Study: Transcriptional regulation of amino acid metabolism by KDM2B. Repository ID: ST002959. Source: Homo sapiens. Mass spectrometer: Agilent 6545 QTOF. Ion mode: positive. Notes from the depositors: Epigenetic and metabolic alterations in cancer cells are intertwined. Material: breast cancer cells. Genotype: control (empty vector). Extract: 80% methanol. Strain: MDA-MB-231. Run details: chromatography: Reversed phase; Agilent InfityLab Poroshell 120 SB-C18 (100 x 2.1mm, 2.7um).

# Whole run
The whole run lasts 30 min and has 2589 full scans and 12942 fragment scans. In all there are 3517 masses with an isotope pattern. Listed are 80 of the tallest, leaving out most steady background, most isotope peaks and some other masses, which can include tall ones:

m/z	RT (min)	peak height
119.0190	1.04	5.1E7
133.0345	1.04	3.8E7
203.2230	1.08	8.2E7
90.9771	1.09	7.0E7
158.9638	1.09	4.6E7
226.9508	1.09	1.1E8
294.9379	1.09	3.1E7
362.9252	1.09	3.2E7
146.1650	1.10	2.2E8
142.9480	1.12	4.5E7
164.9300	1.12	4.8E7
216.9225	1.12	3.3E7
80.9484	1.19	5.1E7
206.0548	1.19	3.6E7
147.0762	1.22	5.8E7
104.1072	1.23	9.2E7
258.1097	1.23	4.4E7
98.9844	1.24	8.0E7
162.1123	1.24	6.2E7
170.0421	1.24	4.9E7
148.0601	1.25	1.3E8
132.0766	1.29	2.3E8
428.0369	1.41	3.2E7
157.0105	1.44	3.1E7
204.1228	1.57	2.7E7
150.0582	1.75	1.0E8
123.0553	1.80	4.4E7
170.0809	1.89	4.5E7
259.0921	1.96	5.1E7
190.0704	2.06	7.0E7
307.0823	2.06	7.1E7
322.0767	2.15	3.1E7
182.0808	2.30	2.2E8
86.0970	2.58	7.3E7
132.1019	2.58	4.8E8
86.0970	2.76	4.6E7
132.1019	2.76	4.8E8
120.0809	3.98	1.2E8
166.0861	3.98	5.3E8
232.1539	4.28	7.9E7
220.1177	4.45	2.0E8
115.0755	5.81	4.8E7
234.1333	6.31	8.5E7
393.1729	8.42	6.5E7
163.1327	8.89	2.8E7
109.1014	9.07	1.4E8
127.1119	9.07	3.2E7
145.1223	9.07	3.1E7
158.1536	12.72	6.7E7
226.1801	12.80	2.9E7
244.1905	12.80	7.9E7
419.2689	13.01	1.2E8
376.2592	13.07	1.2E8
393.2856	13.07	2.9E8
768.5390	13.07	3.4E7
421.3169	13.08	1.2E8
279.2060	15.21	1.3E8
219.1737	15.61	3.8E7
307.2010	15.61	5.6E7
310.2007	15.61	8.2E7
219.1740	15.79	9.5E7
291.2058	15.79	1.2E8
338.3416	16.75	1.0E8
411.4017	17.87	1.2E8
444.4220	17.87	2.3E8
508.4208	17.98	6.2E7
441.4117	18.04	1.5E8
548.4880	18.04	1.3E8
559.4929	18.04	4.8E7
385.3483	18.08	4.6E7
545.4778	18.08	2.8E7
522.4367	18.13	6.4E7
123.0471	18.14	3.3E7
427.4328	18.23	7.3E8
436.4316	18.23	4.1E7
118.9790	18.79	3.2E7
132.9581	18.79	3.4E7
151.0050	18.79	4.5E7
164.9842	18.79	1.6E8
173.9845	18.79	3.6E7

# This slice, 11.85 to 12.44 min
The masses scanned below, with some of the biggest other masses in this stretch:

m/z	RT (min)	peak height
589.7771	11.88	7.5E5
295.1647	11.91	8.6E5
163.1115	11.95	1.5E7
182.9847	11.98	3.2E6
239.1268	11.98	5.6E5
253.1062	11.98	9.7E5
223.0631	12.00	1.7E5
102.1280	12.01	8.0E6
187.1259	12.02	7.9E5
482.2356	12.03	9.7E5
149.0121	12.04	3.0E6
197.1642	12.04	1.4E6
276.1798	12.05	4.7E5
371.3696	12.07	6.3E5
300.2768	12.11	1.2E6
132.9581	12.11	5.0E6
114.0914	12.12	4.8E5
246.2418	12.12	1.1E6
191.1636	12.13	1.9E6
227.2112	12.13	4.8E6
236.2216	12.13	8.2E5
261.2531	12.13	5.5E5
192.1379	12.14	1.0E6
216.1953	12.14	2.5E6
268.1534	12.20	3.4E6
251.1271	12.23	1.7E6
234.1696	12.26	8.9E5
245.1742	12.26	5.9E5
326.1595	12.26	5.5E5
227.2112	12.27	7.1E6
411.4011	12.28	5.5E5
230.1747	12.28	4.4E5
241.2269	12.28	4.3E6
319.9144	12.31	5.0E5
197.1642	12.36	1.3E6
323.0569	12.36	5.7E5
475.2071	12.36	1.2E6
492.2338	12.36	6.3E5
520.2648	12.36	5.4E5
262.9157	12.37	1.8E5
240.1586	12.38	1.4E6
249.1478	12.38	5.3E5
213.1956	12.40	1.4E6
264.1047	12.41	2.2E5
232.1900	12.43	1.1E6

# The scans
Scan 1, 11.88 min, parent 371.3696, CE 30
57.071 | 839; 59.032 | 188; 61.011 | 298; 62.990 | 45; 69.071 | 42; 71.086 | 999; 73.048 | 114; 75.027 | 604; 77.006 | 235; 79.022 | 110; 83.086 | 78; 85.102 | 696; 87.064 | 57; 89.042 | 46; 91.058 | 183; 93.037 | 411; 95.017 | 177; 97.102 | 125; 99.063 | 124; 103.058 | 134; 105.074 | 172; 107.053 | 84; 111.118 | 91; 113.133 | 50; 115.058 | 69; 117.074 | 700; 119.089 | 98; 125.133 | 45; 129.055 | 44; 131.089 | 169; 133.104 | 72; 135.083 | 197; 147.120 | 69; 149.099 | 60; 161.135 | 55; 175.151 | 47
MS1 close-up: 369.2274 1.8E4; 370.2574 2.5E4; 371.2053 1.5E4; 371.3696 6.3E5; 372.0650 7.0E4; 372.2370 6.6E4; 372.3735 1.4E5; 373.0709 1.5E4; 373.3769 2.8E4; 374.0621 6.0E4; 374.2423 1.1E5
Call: Small ions: 113.133 C8H17+, 111.118 C8H15+, 97.102 C7H13+, 85.102 C6H13+, 83.086 C6H11+, 71.086 C5H11+. Formula: undetermined. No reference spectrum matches.

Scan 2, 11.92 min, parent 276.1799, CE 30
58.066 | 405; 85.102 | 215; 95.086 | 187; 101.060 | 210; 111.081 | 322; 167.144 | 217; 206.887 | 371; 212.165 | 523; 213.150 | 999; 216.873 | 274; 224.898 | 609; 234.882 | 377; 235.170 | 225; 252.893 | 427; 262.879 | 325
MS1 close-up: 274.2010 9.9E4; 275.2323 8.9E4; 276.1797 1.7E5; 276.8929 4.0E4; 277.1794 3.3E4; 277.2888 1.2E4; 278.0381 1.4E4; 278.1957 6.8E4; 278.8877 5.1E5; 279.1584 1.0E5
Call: Tentative composition C13H26NO5+. (p = 0.81).
Annotated peaks:
85.102 C6H13+
95.086 C7H11+
101.060 C5H9O2+
111.081 C7H11O+
167.144 C11H19O+
212.165 C12H22NO2+ loss of CH2O2 + H2O
213.150 C12H21O3+ loss of CH5NO2

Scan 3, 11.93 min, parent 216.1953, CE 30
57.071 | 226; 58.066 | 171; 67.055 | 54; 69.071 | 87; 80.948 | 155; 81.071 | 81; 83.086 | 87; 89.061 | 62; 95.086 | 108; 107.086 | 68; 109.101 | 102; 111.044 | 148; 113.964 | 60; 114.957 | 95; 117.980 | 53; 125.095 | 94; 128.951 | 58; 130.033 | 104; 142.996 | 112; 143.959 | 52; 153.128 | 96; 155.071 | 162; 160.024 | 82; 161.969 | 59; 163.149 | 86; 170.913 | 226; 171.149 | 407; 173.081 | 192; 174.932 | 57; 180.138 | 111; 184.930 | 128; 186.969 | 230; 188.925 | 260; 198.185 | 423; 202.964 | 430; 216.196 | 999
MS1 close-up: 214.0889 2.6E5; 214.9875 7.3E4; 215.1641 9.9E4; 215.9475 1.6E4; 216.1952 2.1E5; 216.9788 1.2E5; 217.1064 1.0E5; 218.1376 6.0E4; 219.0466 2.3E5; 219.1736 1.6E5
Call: Ion formula C12H26NO2+; adduct and structure open. Some main peaks are unassigned, so the spectrum may be mixed.

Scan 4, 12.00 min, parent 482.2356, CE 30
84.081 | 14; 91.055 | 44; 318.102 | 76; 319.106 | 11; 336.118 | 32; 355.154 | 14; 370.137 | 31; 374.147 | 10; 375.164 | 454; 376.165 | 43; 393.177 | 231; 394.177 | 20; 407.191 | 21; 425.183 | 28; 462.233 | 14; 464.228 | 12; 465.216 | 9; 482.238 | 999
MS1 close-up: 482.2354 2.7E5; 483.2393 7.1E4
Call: Tentative composition C26H30F2N5O2+. (p = 0.61).
Annotated peaks:
370.137 C20H18F2N3O2+
393.177 C22H21F2N5+•
407.191 C23H24FN4O2+ loss of C3H6FN
482.238 C26H30F2N5O2+ precursor
Ranked candidates for C26H29F2N5O2 [M+H]+:
CC1CN(c2c(F)c(N)c3c(=O)c(C(=O)NCc4ccccc4)cn(C4CC4)c3c2F)CC(C)N1 (in silico) (16%)
something else (84%)

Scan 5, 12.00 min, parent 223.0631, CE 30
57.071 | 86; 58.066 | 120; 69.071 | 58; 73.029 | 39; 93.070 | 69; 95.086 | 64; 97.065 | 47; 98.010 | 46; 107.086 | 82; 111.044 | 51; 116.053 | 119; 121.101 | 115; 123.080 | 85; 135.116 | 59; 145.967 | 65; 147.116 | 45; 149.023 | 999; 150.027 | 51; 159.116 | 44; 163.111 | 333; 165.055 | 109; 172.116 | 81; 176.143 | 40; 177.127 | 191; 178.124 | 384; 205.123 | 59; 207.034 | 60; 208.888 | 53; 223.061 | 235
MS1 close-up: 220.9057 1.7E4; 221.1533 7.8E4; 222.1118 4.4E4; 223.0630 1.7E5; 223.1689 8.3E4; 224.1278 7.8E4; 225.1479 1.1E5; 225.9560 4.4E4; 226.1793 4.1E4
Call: Reads as calcium adduct ion (CaC5H16N4OCl+). (p = 0.59)

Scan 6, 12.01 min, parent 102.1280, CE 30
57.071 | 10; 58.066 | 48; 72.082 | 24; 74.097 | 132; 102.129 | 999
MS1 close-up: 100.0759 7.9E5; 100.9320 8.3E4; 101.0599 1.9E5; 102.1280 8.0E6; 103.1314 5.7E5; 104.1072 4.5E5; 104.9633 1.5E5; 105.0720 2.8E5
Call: [M+H]+ of C6H15N, probably Triethylamine, CCN(CC)CC. (p = 0.78). Likely class: Organonitrogen compounds.
Annotated peaks:
57.071 C4H9+ loss of C2H7N
58.066 C3H8N+ loss of C3H8
72.082 C4H10N+ loss of C2H6
74.097 C4H12N+ loss of C2H4
102.129 C6H16N+ precursor
Ranked candidates for C6H15N [M+H]+:
Triethylamine, CCN(CC)CC (78%)
something else (22%)

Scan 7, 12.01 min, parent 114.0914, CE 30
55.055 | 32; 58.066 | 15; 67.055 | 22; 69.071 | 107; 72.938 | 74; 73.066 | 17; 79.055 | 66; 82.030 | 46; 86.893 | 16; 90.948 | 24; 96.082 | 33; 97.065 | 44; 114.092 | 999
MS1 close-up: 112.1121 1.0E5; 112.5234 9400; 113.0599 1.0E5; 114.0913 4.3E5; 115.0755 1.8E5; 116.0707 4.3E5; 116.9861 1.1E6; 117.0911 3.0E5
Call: Likely formula C6H11NO ([M+H]+, ion C6H12NO+). (p = 0.78).
Annotated peaks:
55.055 C4H7+ loss of C2H5NO
58.066 C3H8N+ loss of C3H4O
67.055 C5H7+ loss of CH5NO
69.071 C5H9+ loss of CH3NO
79.055 C6H7+ loss of H2O + NH3
96.082 C6H10N+ loss of H2O
97.065 C6H9O+ loss of NH3
114.092 C6H12NO+ precursor
Ranked candidates:
Caprolactam, OC1=NCCCCC1 as [M+H]+ (26%)
Aminocaproic acid, NCCCCCC(=O)O as [M+H-H2O]+ (6%)
something else (68%)

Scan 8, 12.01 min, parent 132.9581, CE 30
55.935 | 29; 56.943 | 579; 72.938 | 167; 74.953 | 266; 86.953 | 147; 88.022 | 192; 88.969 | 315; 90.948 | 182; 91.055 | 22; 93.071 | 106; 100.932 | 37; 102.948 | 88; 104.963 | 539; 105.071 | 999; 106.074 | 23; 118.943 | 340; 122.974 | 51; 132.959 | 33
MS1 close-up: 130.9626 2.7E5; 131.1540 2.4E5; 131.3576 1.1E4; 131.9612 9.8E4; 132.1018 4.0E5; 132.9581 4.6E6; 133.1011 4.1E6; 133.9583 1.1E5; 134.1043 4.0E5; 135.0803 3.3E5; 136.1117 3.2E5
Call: Mass differences fit CO to 104.963, C2H2O to 90.948, CO2 to 88.969, C2H4O2 to 72.938. Formula: undetermined. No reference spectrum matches.

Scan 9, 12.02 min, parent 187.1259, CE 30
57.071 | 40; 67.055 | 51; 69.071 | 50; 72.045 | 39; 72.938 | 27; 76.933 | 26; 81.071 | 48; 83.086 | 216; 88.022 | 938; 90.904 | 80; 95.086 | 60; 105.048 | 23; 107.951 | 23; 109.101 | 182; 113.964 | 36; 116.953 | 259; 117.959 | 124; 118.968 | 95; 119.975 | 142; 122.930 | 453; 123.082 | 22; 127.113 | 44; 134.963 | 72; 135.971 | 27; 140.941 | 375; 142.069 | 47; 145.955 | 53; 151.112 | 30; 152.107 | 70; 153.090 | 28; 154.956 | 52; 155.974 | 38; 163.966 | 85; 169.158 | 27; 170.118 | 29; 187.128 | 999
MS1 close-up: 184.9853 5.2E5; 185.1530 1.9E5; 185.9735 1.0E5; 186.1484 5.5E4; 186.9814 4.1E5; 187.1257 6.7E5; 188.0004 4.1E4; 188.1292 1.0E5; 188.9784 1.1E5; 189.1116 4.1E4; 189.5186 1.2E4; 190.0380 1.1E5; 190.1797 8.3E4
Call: Tentatively 3-cyclohexyl-1,1-dimethylthiourea, CN(C)C(=S)NC1CCCCC1 (C9H18N2S, [M+H]+).

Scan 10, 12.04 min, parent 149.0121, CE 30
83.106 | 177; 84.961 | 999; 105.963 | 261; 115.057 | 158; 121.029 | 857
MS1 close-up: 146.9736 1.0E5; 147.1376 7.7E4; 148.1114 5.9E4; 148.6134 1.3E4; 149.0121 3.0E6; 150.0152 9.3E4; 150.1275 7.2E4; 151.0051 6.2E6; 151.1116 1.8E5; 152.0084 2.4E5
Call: Likely inorganic or metal-containing ion. This scan alone may not settle the call. (p = 0.78)

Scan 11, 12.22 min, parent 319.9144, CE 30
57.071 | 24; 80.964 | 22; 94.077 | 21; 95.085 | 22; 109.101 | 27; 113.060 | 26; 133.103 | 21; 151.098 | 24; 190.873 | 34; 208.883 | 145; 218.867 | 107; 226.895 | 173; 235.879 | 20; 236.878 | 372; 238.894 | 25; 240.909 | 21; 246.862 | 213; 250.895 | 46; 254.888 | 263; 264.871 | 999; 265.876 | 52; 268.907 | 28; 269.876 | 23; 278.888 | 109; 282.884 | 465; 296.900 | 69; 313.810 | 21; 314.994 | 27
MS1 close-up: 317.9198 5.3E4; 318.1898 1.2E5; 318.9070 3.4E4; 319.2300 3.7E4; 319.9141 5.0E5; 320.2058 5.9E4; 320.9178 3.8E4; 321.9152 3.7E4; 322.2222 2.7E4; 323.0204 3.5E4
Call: Likely inorganic or metal-containing ion. (p = 0.80)

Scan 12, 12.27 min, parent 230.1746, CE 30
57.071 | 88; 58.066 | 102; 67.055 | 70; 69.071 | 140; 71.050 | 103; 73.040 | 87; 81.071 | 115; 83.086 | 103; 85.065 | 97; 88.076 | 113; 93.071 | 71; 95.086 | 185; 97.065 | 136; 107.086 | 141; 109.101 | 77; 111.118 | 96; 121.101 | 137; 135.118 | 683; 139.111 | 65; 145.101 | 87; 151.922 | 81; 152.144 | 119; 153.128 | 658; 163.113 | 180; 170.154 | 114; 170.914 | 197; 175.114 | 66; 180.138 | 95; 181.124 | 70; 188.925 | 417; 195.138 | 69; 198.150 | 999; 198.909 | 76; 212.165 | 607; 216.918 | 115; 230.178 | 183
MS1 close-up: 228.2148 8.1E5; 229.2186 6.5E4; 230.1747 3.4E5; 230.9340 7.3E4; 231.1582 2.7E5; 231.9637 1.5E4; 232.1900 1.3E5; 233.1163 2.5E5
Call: Ion formula C12H24NO3+; adduct and structure open. (p = 1.00).
Annotated peaks:
57.071 C4H9+
67.055 C5H7+
69.071 C5H9+
71.050 C4H7O+
81.071 C6H9+
83.086 C6H11+
85.065 C5H9O+
93.071 C7H9+
95.086 C7H11+
97.065 C6H9O+
107.086 C8H11+
109.101 C8H13+
111.118 C8H15+
121.101 C9H13+
135.118 C10H15+
139.111 C9H15O+ loss of C3H9NO2
145.101 C11H13+
152.144 C10H18N+ loss of C2H6O3
153.128 C10H17O+ loss of C2H7NO2
163.113 C11H15O+
180.138 C11H18NO+
181.124 C11H17O2+
195.138 C12H19O2+ loss of H2O + NH3
198.150 C11H20NO2+ loss of CH4O
212.165 C12H22NO2+ loss of H2O
230.178 C12H24NO3+ precursor

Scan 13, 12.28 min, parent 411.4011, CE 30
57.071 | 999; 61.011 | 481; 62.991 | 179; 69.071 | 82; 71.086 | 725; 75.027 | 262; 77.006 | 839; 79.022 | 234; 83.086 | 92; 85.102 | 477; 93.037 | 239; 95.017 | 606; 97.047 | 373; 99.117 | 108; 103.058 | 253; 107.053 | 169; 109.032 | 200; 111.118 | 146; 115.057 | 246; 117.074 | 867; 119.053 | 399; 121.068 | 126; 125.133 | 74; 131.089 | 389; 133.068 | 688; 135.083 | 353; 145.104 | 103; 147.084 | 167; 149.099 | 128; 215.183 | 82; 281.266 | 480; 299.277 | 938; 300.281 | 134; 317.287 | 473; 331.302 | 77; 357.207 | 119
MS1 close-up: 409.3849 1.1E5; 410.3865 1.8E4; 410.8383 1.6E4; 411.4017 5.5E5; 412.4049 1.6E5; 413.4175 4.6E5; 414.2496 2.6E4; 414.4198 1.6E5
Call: Small ions: 125.133 C9H17+, 111.118 C8H15+, 99.117 C7H15+, 85.102 C6H13+, 83.086 C6H11+, 71.086 C5H11+. Formula: undetermined. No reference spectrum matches.

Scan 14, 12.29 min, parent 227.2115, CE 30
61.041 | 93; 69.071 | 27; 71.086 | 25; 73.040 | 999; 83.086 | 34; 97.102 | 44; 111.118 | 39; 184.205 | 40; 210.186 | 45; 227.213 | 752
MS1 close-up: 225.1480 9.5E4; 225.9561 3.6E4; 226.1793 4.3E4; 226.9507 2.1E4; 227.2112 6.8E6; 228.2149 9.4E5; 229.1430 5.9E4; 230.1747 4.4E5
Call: Likely formula C13H26N2O ([M+H]+, ion C13H27N2O+). (p = 0.70).
Annotated peaks:
73.040 C2H5N2O+
97.102 C7H13+
210.186 C13H24NO+ loss of NH3
227.213 C13H27N2O+ precursor

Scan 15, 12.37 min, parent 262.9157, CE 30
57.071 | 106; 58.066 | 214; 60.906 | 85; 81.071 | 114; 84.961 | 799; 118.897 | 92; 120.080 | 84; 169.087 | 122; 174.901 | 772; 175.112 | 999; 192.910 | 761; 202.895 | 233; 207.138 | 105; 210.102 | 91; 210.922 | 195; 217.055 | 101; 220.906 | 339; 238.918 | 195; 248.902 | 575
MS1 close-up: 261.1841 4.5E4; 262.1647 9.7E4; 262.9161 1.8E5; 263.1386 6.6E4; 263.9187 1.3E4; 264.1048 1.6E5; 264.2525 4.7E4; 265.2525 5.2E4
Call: Likely inorganic or metal-containing ion. (p = 0.80)

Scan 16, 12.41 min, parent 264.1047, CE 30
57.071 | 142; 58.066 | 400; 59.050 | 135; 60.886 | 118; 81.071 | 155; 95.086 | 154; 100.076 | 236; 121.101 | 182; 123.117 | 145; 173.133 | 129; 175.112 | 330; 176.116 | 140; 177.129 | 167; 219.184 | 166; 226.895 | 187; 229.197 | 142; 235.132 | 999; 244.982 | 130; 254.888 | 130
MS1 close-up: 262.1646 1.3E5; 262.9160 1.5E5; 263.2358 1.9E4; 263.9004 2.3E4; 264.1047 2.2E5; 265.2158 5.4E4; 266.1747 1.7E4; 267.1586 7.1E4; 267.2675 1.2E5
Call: Small ions: 173.133 C13H17+, 121.101 C9H13+, 100.076 C5H10NO+, 95.086 C7H11+. Formula: undetermined. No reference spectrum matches.

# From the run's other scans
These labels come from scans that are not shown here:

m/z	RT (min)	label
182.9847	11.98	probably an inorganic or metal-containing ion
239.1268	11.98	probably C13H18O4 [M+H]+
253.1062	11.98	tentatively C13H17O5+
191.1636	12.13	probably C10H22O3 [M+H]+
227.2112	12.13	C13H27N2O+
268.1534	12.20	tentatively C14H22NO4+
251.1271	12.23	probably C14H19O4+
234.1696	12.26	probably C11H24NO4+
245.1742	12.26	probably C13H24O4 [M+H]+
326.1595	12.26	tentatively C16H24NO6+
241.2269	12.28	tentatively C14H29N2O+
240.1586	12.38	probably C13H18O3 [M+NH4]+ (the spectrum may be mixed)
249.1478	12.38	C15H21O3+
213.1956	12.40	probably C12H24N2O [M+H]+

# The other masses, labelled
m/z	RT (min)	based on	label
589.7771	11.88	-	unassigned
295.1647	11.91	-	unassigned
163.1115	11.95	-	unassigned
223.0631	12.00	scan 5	probably a calcium adduct ion
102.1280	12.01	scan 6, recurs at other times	likely Triethylamine, C6H15N [M+H]+, usually a lab contaminant (perhaps background, or a peak's tail)
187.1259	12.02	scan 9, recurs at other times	tentatively 3-cyclohexyl-1,1-dimethylthiourea, C9H18N2S [M+H]+ (perhaps background, or a peak's tail)
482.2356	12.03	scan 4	tentatively C26H30F2N5O2+
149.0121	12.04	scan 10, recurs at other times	probably an inorganic or metal-containing ion (perhaps background, or a peak's tail)
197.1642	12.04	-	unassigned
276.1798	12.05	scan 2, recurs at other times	tentatively C13H26NO5+ (perhaps background, or a peak's tail)
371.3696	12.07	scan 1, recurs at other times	unassigned (perhaps background, or a peak's tail)
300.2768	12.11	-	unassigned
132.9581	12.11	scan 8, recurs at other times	unassigned (perhaps background, or a peak's tail)
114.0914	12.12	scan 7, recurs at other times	probably C6H11NO [M+H]+ (perhaps background, or a peak's tail)
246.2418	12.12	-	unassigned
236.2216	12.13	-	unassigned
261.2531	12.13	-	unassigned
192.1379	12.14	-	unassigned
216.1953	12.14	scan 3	probably C12H26NO2+ (the spectrum may be mixed)
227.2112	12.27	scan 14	probably C13H26N2O [M+H]+
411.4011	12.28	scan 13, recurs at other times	unassigned (perhaps background, or a peak's tail)
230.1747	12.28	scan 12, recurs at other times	C12H24NO3+ (perhaps background, or a peak's tail)
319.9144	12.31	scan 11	probably an inorganic or metal-containing ion
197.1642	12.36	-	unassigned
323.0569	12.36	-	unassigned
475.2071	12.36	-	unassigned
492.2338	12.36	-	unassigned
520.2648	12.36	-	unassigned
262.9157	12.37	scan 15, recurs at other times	probably an inorganic or metal-containing ion (perhaps background, or a peak's tail)
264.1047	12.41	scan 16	unassigned
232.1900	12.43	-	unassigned